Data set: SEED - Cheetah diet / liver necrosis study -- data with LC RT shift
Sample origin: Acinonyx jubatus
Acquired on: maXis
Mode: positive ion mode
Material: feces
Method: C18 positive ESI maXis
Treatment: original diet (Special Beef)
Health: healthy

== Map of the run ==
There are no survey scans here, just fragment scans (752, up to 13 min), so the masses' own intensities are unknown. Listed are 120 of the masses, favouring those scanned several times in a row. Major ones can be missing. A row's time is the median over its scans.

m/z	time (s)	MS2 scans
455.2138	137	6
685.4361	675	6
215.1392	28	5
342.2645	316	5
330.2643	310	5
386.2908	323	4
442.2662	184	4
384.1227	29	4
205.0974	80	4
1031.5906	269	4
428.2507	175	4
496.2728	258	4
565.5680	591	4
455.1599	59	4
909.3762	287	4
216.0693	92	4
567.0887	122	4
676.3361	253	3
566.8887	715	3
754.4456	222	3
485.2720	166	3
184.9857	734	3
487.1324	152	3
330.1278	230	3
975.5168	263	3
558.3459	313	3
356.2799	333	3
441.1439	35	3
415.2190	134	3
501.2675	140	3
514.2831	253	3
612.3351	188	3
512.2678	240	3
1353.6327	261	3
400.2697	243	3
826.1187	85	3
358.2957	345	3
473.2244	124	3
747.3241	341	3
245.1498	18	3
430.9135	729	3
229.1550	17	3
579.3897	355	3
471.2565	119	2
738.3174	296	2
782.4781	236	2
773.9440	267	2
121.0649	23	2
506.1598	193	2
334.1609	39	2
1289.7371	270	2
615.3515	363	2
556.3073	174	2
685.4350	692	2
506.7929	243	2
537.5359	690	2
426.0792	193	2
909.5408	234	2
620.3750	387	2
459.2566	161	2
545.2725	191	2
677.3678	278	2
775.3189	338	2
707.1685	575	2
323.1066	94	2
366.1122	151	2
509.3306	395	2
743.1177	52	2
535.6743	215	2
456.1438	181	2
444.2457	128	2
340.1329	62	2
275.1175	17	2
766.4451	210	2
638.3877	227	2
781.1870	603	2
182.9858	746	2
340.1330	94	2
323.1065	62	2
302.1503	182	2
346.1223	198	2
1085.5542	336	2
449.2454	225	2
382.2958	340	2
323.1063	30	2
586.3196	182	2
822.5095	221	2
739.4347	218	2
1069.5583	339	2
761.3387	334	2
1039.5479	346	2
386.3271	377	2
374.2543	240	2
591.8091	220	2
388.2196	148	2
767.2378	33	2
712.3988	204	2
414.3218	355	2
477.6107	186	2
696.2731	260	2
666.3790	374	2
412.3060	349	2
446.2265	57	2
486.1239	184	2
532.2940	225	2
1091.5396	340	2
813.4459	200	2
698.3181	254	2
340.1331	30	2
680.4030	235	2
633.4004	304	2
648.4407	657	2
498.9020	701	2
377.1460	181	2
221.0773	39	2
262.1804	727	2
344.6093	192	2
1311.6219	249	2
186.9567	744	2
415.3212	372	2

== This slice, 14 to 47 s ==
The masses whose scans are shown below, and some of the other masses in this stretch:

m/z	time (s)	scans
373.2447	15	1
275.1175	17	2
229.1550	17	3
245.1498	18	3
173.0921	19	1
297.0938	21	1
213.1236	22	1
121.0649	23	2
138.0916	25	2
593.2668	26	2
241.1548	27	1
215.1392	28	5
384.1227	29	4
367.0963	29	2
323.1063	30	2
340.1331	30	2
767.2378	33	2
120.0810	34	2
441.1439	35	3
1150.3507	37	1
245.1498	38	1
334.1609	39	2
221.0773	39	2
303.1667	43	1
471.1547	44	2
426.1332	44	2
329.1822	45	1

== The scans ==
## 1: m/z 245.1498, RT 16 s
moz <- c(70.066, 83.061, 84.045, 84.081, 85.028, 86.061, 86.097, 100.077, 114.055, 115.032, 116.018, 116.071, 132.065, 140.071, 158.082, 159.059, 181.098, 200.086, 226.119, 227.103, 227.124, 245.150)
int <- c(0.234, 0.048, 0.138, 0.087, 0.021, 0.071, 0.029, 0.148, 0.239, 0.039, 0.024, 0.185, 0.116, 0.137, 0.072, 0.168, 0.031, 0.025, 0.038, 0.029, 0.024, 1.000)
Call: Ion formula C11H21N2O4+; adduct and structure open. Confidence 0.97.
Annotated peaks:
245.150 = C11H21N2O4+ precursor
181.098 = C9H13N2O2+
158.082 = C7H12NO3+ (loss of C4H9NO)
140.071 = C7H10NO2+ (loss of C4H11NO2)
132.065 = C5H10NO3+ (loss of C6H11NO)
116.071 = C5H10NO2+ (loss of C6H11NO2)
114.055 = C5H8NO2+ (loss of C6H13NO2)
86.097 = C5H12N+ (loss of C6H9NO4)
86.061 = C4H8NO+ (loss of C7H13NO3)
85.028 = C4H5O2+ (loss of C7H16N2O2)
84.081 = C5H10N+ (loss of C6H11NO4)
84.045 = C4H6NO+ (loss of C7H15NO3)
83.061 = C4H7N2+ (loss of C7H14O4)
70.066 = C4H8N+ (loss of C7H13NO4)

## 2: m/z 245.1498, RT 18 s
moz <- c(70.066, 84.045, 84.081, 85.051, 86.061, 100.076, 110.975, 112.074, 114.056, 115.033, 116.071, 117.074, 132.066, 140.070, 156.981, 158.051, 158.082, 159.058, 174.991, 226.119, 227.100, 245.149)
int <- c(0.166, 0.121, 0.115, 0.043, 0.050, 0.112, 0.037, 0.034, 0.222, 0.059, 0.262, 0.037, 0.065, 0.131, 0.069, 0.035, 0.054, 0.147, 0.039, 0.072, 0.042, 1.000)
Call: Ion formula C11H21N2O4+; adduct and structure open. Confidence 0.97.
Annotated peaks:
245.149 = C11H21N2O4+ precursor
158.082 = C7H12NO3+ (loss of C4H9NO)
140.070 = C7H10NO2+ (loss of C4H11NO2)
132.066 = C5H10NO3+ (loss of C6H11NO)
116.071 = C5H10NO2+ (loss of C6H11NO2)
114.056 = C5H8NO2+ (loss of C6H13NO2)
100.076 = C5H10NO+ (loss of C6H11NO3)
84.081 = C5H10N+ (loss of C6H11NO4)
84.045 = C4H6NO+ (loss of C7H15NO3)
70.066 = C4H8N+ (loss of C7H13NO4)

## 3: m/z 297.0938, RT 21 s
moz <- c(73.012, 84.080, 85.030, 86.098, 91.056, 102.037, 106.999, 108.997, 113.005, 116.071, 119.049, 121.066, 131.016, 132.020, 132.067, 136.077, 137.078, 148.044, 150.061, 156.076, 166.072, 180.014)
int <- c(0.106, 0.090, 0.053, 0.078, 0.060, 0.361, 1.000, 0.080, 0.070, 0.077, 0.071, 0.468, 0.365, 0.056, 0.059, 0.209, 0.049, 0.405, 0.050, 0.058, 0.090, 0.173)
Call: [M+H]+ of C10H20N2O4S2; best candidate, uncertain: Penicillamine disulfide, CC(C)(SSC(C)(C)C(N)C(=O)O)C(N)C(=O)O. Confidence 0.58. Class: Carboxylic acids and derivatives.
Annotated peaks:
180.014 = C5H10NO2S2+ (loss of C5H11NO2)
166.072 = C6H16NS2+ (loss of C4H5NO4)
148.044 = C5H10NO2S+ (loss of C5H11NO2S)
136.077 = C8H10NO+
131.016 = C5H7O2S+ (loss of C5H14N2O2S)
119.049 = C8H7O+
116.071 = C5H10NO2+ (loss of C5H11NO2S2)
113.005 = C5H5OS+
106.999 = C3H7S2+ (loss of C7H14N2O4)
102.037 = C4H8NS+ (loss of C6H13NO4S)
84.080 = C5H10N+
73.012 = C3H5S+
Chance of each structure for C10H20N2O4S2 [M+H]+:
Penicillamine disulfide, CC(C)(SSC(C)(C)C(N)C(=O)O)C(N)C(=O)O 0.58
something else 0.42

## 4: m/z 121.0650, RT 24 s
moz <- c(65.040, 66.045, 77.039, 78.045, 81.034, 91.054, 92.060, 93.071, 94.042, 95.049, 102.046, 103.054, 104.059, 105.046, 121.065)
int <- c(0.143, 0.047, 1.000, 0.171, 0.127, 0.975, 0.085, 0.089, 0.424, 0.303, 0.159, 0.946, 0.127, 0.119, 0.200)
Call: Ion formula C8H9O+; adduct and structure open. Confidence 1.00.
Annotated peaks:
121.065 = C8H9O+ precursor
103.054 = C8H7+ (loss of H2O)
102.046 = C8H6+•
95.049 = C6H7O+ (loss of C2H2)
94.042 = C6H6O+•
93.071 = C7H9+ (loss of CO)
91.054 = C7H7+ (loss of CH2O)
81.034 = C5H5O+ (loss of C3H4)
77.039 = C6H5+ (loss of C2H4O)
65.040 = C5H5+ (loss of C3H4O)

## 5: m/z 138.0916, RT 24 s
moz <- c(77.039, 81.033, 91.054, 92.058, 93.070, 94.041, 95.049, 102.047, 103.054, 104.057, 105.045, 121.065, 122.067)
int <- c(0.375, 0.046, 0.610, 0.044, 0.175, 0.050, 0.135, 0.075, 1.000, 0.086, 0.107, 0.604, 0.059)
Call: [M+H]+, C8H11NO, NCCc1ccc(O)cc1, Tyramine [level 2]. Compound class: Benzene and substituted derivatives.
Annotated peaks:
121.065 = C8H9O+ (loss of NH3)
103.054 = C8H7+ (loss of H2O + NH3)
95.049 = C6H7O+ (loss of C2H5N)
93.070 = C7H9+ (loss of CH3NO)
91.054 = C7H7+ benzyl/tropylium
77.039 = C6H5+ phenyl

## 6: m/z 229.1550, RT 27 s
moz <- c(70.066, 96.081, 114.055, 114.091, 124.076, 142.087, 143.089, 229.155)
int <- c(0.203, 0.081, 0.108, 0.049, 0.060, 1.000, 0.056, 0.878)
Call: [M]+ of C11H21N2O3; best candidate, uncertain: Tmap, CC(C(=O)N1CCCC1C(=O)[O-])[N+](C)(C)C. Confidence 0.69.
Annotated peaks:
229.155 = C11H21N2O3+ precursor
142.087 = C7H12NO2+ (loss of C4H9NO)
124.076 = C7H10NO+ (loss of C4H11NO2)
114.091 = C6H12NO+ (loss of C5H9NO2)
114.055 = C5H8NO2+ (loss of C6H13NO)
96.081 = C6H10N+ (loss of C5H11NO3)
70.066 = C4H8N+ (loss of C7H13NO3)
Chance of each structure:
Tmap, CC(C(=O)N1CCCC1C(=O)[O-])[N+](C)(C)C as [M]+ 0.69
C[N+](C)(C)CCC(=O)N1CCCC1C(=O)O as [M]+ (in silico) 0.03
something else 0.28

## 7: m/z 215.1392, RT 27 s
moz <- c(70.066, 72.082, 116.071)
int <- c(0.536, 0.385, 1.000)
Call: Level 2: Valylproline | C10H18N2O3 | [M+H]+ | CC(C)C(N)C(=O)N1CCCC1C(=O)O. Class: Carboxylic acids and derivatives.
Annotated peaks:
116.071 = C5H10NO2+ (piece *N1CCCC1C(=O)O)
72.082 = C4H10N+ valine immonium
70.066 = C4H8N+ pyrrolinium (proline/pyrrolidine immonium)

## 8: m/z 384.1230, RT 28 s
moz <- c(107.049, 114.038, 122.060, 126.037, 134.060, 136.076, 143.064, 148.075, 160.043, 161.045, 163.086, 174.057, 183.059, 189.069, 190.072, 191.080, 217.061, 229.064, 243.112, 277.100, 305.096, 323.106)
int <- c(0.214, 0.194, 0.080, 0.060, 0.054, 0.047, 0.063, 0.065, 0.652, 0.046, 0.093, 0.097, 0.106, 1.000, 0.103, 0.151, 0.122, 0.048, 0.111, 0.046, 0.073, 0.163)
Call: [M+H]+ of C16H21N3O6S; a weak lead is amoxicilloic acid, CC1(C)SC(C(NC(=O)C(N)c2ccc(O)cc2)C(=O)O)NC1C(=O)O or something close to it. Confidence 0.59.
Annotated peaks:
323.106 = C15H19N2O4S+ (loss of CH3NO2)
305.096 = C15H17N2O3S+ (loss of CH5NO3)
277.100 = C14H17N2O2S+ (loss of C2H5NO4)
243.112 = C14H15N2O2+ (loss of C2H7NO4S)
229.064 = C9H13N2O3S+ (loss of C7H9NO3)
217.061 = C11H9N2O3+ (loss of C5H13NO3S)
183.059 = C8H11N2OS+
163.086 = C9H11N2O+
160.043 = C6H10NO2S+
143.064 = C6H11N2S+
136.076 = C8H10NO+
134.060 = C8H8NO+
126.037 = C6H8NS+
122.060 = C7H8NO+
114.038 = C5H8NS+
107.049 = C7H7O+

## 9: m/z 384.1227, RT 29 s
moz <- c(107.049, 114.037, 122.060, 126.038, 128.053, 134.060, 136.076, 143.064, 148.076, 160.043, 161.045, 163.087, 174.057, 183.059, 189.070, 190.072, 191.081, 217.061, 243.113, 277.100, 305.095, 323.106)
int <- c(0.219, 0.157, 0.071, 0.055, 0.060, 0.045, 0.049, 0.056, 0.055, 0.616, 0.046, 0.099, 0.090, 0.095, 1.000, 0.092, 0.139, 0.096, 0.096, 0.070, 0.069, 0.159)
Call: [M+H]+ of C16H21N3O6S; a weak lead is amoxicilloic acid, CC1(C)SC(C(NC(=O)C(N)c2ccc(O)cc2)C(=O)O)NC1C(=O)O or something close to it. Confidence 0.59.
Annotated peaks:
323.106 = C15H19N2O4S+ (loss of CH3NO2)
305.095 = C15H17N2O3S+ (loss of CH5NO3)
277.100 = C14H17N2O2S+ (loss of C2H5NO4)
243.113 = C14H15N2O2+ (loss of C2H7NO4S)
217.061 = C11H9N2O3+ (loss of C5H13NO3S)
191.081 = C10H11N2O2+ (loss of C6H11NO4S)
183.059 = C8H11N2OS+
163.087 = C9H11N2O+
160.043 = C6H10NO2S+
148.076 = C9H10NO+
143.064 = C6H11N2S+
136.076 = C8H10NO+
134.060 = C8H8NO+
128.053 = C6H10NS+
126.038 = C6H8NS+
122.060 = C7H8NO+
114.037 = C5H8NS+
107.049 = C7H7O+

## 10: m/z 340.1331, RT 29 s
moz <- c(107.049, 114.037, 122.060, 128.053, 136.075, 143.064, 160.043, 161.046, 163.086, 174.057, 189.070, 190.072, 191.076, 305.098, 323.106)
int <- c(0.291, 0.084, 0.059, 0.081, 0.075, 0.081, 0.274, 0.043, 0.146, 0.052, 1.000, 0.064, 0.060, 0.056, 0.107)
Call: [M+H]+ of C15H21N3O4S; best candidate, uncertain: CC1(C)SC(CNC(=O)C(N)c2ccc(O)cc2)NC1C(=O)O. Confidence 0.62. Class: Carboxylic acids and derivatives.
Annotated peaks:
323.106 = C15H19N2O4S+ (loss of NH3)
189.070 = C7H13N2O2S+ (loss of C8H9NO2)
163.086 = C9H11N2O+ (loss of C6H11NO3S)
160.043 = C6H10NO2S+ (loss of C9H12N2O2)
143.064 = C6H11N2S+ (loss of C9H11NO4)
136.075 = C8H10NO+
128.053 = C6H10NS+
122.060 = C7H8NO+
114.037 = C5H8NS+
107.049 = C7H7O+
Chance of each structure for C15H21N3O4S [M+H]+:
CC1(C)SC(CNC(=O)C(N)c2ccc(O)cc2)NC1C(=O)O 0.62
something else 0.38

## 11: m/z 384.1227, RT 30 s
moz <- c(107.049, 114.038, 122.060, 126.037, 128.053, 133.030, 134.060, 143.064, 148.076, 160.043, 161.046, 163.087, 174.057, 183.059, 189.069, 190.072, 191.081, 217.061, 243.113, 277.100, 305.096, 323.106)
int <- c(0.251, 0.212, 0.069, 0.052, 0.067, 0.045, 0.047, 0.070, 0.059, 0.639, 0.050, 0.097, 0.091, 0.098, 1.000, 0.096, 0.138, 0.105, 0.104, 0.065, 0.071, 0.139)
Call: [M+H]+ of C16H21N3O6S; a weak lead is amoxicilloic acid, CC1(C)SC(C(NC(=O)C(N)c2ccc(O)cc2)C(=O)O)NC1C(=O)O or something close to it. Confidence 0.59.
Annotated peaks:
323.106 = C15H19N2O4S+ (loss of CH3NO2)
305.096 = C15H17N2O3S+ (loss of CH5NO3)
277.100 = C14H17N2O2S+ (loss of C2H5NO4)
243.113 = C14H15N2O2+ (loss of C2H7NO4S)
217.061 = C11H9N2O3+ (loss of C5H13NO3S)
183.059 = C8H11N2OS+
163.087 = C9H11N2O+
160.043 = C6H10NO2S+
148.076 = C9H10NO+
143.064 = C6H11N2S+
134.060 = C8H8NO+
128.053 = C6H10NS+
126.037 = C6H8NS+
122.060 = C7H8NO+
114.038 = C5H8NS+
107.049 = C7H7O+

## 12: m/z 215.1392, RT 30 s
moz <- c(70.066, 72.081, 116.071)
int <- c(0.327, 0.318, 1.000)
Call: Valylproline, C10H18N2O3, [M+H]+, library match (level 2). SMILES CC(C)C(N)C(=O)N1CCCC1C(=O)O A positional isomer or stereoisomer could give the same spectrum. Class: Carboxylic acids and derivatives.
Annotated peaks:
116.071 = C5H10NO2+ (piece *N1CCCC1C(=O)O)
72.081 = C4H10N+ valine immonium
70.066 = C4H8N+ pyrrolinium (proline/pyrrolidine immonium)

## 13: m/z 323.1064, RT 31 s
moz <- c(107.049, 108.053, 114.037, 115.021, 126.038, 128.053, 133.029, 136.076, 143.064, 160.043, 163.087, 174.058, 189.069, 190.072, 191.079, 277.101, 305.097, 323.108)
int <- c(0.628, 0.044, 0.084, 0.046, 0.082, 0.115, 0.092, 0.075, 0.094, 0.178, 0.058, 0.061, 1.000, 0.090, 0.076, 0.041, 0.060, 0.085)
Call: Comes out with scan 10, and together they fit one molecule, C15H21N3O4S, as [M+H]+ there and [M+H-NH3]+ here. The ion is then C15H19N2O4S+.
Annotated peaks:
323.108 = C15H19N2O4S+ precursor
305.097 = C15H17N2O3S+ (loss of H2O)
277.101 = C14H17N2O2S+ (loss of CH2O2)
189.069 = C7H13N2O2S+ (loss of C8H6O2)
174.058 = C7H12NO2S+ (loss of C8H7NO2)
163.087 = C9H11N2O+ (loss of C6H8O3S)
160.043 = C6H10NO2S+ (loss of C9H9NO2)
143.064 = C6H11N2S+ (loss of C9H8O4)
136.076 = C8H10NO+ (loss of C7H9NO3S)
133.029 = C8H5O2+ (loss of C7H14N2O2S)
128.053 = C6H10NS+ (loss of C9H9NO4)
126.038 = C6H8NS+ (loss of C9H11NO4)
115.021 = C5H7OS+
114.037 = C5H8NS+
107.049 = C7H7O+

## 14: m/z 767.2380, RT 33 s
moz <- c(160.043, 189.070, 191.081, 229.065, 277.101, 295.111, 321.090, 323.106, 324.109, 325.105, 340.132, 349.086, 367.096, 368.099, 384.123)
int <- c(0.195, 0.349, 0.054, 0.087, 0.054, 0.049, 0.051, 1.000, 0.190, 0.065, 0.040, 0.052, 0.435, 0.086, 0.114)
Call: Appears at about the same time as scan 8, and the two masses fit one molecule, C16H21N3O6S, as [M+H]+ there and [2M+H]+ here. That would make the ion C32H43N6O12S2+.
Annotated peaks:
191.081 = C10H11N2O2+
160.043 = C6H10NO2S+

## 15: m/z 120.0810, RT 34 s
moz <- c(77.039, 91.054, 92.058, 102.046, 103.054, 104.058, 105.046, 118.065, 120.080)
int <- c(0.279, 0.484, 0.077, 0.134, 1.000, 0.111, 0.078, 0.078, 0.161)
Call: Ion formula C8H10N+; adduct and structure open. Confidence 1.00.
Annotated peaks:
120.080 = C8H10N+ precursor
103.054 = C8H7+ (loss of NH3)
102.046 = C8H6+•
91.054 = C7H7+ (loss of CH3N)
77.039 = C6H5+ (loss of C2H5N)

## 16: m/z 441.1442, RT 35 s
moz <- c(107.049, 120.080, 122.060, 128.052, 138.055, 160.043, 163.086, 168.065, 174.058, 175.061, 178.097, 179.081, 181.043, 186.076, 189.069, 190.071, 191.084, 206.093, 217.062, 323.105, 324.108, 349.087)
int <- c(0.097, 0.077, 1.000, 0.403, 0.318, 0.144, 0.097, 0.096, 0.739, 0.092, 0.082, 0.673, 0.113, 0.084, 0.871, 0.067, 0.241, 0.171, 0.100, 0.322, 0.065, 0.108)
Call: Ion C18H25N4O7S+, likely [M+H]+ of C18H24N4O7S; structure open. Confidence 0.90. Class: Carboxylic acids and derivatives.
Annotated peaks:
217.062 = C11H9N2O3+
206.093 = C10H12N3O2+
186.076 = C8H12NO4+
181.043 = C8H9N2OS+
179.081 = C9H11N2O2+
178.097 = C9H12N3O+
174.058 = C7H12NO2S+
168.065 = C8H10NO3+
163.086 = C9H11N2O+
160.043 = C6H10NO2S+
138.055 = C7H8NO2+
128.052 = C6H10NS+
122.060 = C7H8NO+
120.080 = C8H10N+
107.049 = C7H7O+

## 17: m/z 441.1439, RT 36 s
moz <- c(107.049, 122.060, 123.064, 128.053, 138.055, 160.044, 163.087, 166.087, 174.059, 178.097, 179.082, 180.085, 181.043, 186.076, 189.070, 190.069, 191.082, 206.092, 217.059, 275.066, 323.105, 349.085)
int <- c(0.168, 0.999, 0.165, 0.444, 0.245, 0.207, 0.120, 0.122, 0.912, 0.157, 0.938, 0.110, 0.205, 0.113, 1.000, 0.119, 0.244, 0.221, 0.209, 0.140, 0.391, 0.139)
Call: Ion C18H25N4O7S+, likely [M+H]+ of C18H24N4O7S; structure open. Confidence 0.90. Class: Carboxylic acids and derivatives.
Annotated peaks:
349.085 = C16H17N2O5S+ (loss of C2H8N2O2)
217.059 = C8H11NO6+•
191.082 = C10H11N2O2+
190.069 = C11H12NS+
186.076 = C8H12NO4+
181.043 = C8H9N2OS+
179.082 = C9H11N2O2+
178.097 = C9H12N3O+
174.059 = C7H12NO2S+
166.087 = C9H12NO2+
163.087 = C9H11N2O+
160.044 = C6H10NO2S+
138.055 = C7H8NO2+
128.053 = C6H10NS+
122.060 = C7H8NO+
107.049 = C7H7O+

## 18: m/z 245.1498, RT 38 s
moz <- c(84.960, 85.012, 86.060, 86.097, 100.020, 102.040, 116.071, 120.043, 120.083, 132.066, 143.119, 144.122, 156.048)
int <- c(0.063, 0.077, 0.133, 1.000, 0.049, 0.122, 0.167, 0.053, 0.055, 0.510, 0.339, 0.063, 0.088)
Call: [M+H]+ of C11H20N2O4; a weak lead is CC(C)CC(N)C(=O)N1CC(O)CC1C(=O)O or something close to it. Confidence 0.65. Class: Carboxylic acids and derivatives.
Annotated peaks:
143.119 = C7H15N2O+ (loss of C4H6O3)
132.066 = C5H10NO3+ (loss of C6H11NO)
116.071 = C5H10NO2+ (loss of C6H11NO2)
86.097 = C5H12N+ (loss of C6H9NO4)
86.060 = C4H8NO+ (loss of C7H13NO3)

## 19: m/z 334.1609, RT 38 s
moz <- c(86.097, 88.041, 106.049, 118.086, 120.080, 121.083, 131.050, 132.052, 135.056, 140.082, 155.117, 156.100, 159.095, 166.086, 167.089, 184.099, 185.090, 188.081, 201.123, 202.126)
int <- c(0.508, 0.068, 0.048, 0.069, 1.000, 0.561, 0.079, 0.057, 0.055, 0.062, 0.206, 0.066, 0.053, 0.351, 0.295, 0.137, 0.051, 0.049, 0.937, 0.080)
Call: Ion C13H24N3O7+, likely [M+H]+ of C13H23N3O7; structure open. Confidence 0.94.
Annotated peaks:
201.123 = C9H17N2O3+ (loss of C4H7NO4)
188.081 = C10H10N3O+
184.099 = C12H12N2+•
166.086 = C9H12NO2+ (loss of C4H12N2O5)
140.082 = C6H10N3O+ (loss of C7H14O6)
135.056 = C7H7N2O+
131.050 = C9H7O+
120.080 = C8H10N+
118.086 = C5H12NO2+
106.049 = C3H8NO3+
86.097 = C5H12N+
Chance of each structure for C13H23N3O7 [M+H]+:
Asp-Leu-Ser, CC(C)CC(NC(=O)C(N)CC(=O)O)C(=O)NC(CO)C(=O)O 0.07
Asp-Ile-Ser, CCC(C)C(NC(=O)C(N)CC(=O)O)C(=O)NC(CO)C(=O)O 0.03
something else 0.90

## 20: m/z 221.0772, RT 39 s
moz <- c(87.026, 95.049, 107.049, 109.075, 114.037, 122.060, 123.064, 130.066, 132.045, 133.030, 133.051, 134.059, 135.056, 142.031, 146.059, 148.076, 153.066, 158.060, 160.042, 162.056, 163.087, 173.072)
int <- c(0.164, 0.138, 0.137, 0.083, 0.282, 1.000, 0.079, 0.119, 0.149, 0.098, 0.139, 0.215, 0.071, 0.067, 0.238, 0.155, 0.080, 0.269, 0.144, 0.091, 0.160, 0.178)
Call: Small ions: 153.066 C7H9N2O2+, 133.051 C6H5N4+, 107.049 C7H7O+. Formula: undetermined. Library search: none.

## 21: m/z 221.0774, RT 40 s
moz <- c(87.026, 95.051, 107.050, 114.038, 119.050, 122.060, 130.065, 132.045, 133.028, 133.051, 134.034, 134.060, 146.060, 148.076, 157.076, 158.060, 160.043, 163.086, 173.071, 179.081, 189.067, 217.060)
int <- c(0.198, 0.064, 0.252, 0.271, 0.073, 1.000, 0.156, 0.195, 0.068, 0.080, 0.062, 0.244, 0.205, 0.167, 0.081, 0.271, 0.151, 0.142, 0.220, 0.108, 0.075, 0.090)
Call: Small ions: 133.051 C6H5N4+, 107.050 C7H7O+. Formula: undetermined. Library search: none.

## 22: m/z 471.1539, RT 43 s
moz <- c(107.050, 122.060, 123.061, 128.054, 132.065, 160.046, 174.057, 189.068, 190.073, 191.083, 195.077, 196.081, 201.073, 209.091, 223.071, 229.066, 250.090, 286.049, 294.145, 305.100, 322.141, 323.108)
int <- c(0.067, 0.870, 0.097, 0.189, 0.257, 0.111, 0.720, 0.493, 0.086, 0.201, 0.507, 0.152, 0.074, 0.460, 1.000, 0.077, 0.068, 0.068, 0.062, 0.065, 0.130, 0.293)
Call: Small ions: 122.060 C7H8NO+, 107.050 C7H7O+. Formula: undetermined. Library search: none.

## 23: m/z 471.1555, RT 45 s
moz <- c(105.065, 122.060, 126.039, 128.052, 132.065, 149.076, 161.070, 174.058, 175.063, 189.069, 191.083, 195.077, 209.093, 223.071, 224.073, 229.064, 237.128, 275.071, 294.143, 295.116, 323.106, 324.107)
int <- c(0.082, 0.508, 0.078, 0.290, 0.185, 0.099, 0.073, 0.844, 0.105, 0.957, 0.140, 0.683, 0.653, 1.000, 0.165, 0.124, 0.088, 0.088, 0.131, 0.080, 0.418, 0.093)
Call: Small ions: 122.060 C7H8NO+. Formula: undetermined. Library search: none.

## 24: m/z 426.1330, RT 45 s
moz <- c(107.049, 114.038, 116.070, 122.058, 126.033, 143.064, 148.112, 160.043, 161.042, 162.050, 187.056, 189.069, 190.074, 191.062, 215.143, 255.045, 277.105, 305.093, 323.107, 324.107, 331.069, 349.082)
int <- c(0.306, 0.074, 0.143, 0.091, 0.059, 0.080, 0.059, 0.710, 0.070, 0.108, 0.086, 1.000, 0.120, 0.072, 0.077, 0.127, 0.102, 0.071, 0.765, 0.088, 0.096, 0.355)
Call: Small ions: 116.070 C5H10NO2+, 107.049 C7H7O+. Formula: undetermined. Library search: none.

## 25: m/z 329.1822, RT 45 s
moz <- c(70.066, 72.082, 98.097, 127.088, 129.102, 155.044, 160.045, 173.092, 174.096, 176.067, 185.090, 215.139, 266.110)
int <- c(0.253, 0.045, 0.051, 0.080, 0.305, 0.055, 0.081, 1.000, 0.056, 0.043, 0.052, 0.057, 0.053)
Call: Ion C14H25N4O5+, likely [M+H]+ of C14H24N4O5; structure open. Confidence 0.93. Class: Polypeptides. This scan alone may not settle the call.
Annotated peaks:
215.139 = C10H19N2O3+ (loss of C4H6N2O2)
176.067 = C5H10N3O4+ (loss of C9H15NO)
173.092 = C7H13N2O3+ (loss of C7H12N2O2)
129.102 = C6H13N2O+
98.097 = C6H12N+
70.066 = C4H8N+
Chance of each structure for C14H24N4O5 [M+H]+:
CC(C)C(NC(=O)CNC(=O)C1CCCN1)C(=O)NCC(=O)O (in silico) 0.20
something else 0.80

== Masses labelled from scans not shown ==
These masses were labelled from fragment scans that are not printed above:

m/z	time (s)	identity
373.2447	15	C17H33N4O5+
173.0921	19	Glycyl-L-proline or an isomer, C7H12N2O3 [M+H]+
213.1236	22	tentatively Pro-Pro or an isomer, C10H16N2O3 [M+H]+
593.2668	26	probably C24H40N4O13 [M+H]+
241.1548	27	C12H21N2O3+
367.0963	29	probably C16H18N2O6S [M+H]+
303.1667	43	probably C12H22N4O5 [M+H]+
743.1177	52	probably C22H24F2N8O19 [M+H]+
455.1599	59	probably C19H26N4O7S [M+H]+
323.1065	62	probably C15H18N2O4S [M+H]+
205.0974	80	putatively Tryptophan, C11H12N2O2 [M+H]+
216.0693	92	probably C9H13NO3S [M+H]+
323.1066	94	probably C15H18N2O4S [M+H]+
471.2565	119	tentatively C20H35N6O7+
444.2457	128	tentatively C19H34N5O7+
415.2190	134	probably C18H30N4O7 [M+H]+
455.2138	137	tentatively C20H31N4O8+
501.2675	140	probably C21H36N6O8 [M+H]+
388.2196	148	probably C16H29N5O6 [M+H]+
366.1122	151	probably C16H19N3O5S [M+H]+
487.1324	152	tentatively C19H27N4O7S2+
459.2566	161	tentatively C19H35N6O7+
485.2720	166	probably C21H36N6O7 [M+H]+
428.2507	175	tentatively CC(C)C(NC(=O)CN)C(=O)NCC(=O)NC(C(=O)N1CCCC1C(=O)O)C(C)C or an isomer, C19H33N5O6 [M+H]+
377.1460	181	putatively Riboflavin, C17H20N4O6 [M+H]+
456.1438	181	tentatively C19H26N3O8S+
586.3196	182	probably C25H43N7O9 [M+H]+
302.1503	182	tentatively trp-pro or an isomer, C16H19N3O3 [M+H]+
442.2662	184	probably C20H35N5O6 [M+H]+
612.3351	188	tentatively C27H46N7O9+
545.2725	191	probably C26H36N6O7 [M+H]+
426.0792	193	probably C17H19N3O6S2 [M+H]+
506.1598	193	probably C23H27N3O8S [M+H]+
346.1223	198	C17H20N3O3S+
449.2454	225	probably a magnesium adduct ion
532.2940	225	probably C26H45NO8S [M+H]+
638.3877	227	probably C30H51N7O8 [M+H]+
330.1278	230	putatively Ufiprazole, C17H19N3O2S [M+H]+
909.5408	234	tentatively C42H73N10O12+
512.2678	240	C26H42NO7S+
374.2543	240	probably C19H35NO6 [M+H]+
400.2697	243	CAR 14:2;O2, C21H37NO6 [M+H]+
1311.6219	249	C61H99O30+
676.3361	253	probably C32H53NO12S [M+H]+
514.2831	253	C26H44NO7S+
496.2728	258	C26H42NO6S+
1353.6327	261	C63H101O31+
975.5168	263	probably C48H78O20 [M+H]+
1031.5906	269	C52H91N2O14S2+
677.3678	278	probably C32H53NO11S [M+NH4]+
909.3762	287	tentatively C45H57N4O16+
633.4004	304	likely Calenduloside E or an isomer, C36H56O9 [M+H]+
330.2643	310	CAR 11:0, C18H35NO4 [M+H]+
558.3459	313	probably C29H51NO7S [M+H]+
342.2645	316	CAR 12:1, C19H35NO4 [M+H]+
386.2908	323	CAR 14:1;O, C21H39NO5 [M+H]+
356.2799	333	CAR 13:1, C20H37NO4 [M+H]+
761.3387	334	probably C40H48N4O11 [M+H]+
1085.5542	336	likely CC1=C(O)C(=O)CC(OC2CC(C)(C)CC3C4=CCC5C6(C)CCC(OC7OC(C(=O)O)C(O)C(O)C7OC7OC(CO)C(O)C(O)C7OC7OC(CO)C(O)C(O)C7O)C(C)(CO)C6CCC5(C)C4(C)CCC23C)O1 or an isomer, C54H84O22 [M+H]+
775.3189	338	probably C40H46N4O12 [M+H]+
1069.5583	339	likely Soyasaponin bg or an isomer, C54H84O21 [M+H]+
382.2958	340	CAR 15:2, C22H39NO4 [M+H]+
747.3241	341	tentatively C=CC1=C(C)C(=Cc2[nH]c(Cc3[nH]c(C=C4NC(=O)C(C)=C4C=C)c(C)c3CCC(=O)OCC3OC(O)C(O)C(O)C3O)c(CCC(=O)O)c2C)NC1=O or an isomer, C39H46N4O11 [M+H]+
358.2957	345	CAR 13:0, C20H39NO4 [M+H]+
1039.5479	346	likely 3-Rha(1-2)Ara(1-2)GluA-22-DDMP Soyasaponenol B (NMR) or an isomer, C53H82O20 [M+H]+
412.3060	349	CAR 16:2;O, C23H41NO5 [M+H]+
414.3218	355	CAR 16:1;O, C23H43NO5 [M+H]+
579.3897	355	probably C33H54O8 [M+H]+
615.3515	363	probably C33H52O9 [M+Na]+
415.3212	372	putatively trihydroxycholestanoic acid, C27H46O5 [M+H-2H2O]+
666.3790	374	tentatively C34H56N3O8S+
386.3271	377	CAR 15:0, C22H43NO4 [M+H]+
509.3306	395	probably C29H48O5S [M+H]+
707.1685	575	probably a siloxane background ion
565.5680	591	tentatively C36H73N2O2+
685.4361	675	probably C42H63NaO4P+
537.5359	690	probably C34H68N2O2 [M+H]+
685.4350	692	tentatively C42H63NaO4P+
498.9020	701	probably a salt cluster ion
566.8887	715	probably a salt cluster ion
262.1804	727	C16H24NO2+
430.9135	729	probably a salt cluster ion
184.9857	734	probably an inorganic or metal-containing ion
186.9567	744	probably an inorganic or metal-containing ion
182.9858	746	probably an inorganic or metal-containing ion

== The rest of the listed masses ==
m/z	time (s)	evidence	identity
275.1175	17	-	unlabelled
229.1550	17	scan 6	tentatively Tmap, C11H21N2O3 [M]+
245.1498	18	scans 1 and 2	C11H21N2O4+
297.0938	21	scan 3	tentatively Penicillamine disulfide, C10H20N2O4S2 [M+H]+
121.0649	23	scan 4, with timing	probably [M+H-NH3]+ of the molecule that gives 138.0916 (putatively Tyramine)
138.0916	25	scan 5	putatively Tyramine, C8H11NO [M+H]+
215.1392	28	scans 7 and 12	putatively Valylproline, C10H18N2O3 [M+H]+
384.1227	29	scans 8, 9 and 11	tentatively amoxicilloic acid or an isomer, C16H21N3O6S [M+H]+
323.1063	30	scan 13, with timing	probably [M+H-NH3]+ of the molecule that gives 340.1331 (tentatively CC1(C)SC(CNC(=O)C(N)c2ccc(O)cc2)NC1C(=O)O)
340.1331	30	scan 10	tentatively CC1(C)SC(CNC(=O)C(N)c2ccc(O)cc2)NC1C(=O)O, C15H21N3O4S [M+H]+
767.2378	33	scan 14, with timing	probably [2M+H]+ of the molecule that gives 384.1227 (tentatively amoxicilloic acid or an isomer)
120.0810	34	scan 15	C8H10N+
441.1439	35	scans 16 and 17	probably C18H24N4O7S [M+H]+
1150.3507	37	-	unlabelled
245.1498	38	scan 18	tentatively CC(C)CC(N)C(=O)N1CC(O)CC1C(=O)O or an isomer, C11H20N2O4 [M+H]+
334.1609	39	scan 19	probably C13H23N3O7 [M+H]+
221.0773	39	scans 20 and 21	unlabelled
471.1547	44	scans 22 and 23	unlabelled
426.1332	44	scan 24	unlabelled
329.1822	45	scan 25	probably C14H24N4O5 [M+H]+
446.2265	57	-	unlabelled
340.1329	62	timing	probably [M+NH4]+ of the molecule that gives 323.1065 (C15H18N2O4S)
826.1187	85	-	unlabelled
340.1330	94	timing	probably [M+NH4]+ of the molecule that gives 323.1066 (C15H18N2O4S)
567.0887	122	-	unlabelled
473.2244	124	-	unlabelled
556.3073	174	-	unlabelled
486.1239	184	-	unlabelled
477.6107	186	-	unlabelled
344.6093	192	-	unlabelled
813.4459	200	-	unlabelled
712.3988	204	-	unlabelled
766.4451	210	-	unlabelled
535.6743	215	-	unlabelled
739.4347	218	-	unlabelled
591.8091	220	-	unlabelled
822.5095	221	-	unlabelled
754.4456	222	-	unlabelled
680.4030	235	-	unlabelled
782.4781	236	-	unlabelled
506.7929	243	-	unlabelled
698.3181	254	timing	probably [M+Na]+ of the molecule that gives 676.3361 (C32H53NO12S)
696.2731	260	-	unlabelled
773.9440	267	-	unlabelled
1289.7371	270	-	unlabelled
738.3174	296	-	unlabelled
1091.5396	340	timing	probably [M+Na]+ of the molecule that gives 1069.5583 (likely Soyasaponin bg or an isomer)
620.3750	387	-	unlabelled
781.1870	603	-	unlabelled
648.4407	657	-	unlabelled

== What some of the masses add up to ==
- At 25 s, 2 masses probably come from one molecule, putatively Tyramine (C8H11NO): 138.0916 [M+H]+ and 121.0649 [M+H-NH3]+.
- At 29 s, 2 masses probably come from one molecule, tentatively amoxicilloic acid or an isomer (C16H21N3O6S): 384.1227 [M+H]+ and 767.2378 [2M+H]+.
- At 30 s, 2 masses probably come from one molecule, tentatively CC1(C)SC(CNC(=O)C(N)c2ccc(O)cc2)NC1C(=O)O (C15H21N3O4S): 340.1331 [M+H]+ and 323.1063 [M+H-NH3]+.
- At 62 s, 2 masses probably come from one molecule, C15H18N2O4S: 323.1065 [M+H]+ and 340.1329 [M+NH4]+.
- At 94 s, 2 masses probably come from one molecule, C15H18N2O4S: 323.1066 [M+H]+ and 340.1330 [M+NH4]+.
- At 253 s, 2 masses probably come from one molecule, C32H53NO12S: 676.3361 [M+H]+ and 698.3181 [M+Na]+.
- At 339 s, 2 masses probably come from one molecule, likely Soyasaponin bg or an isomer (C54H84O21): 1069.5583 [M+H]+ and 1091.5396 [M+Na]+.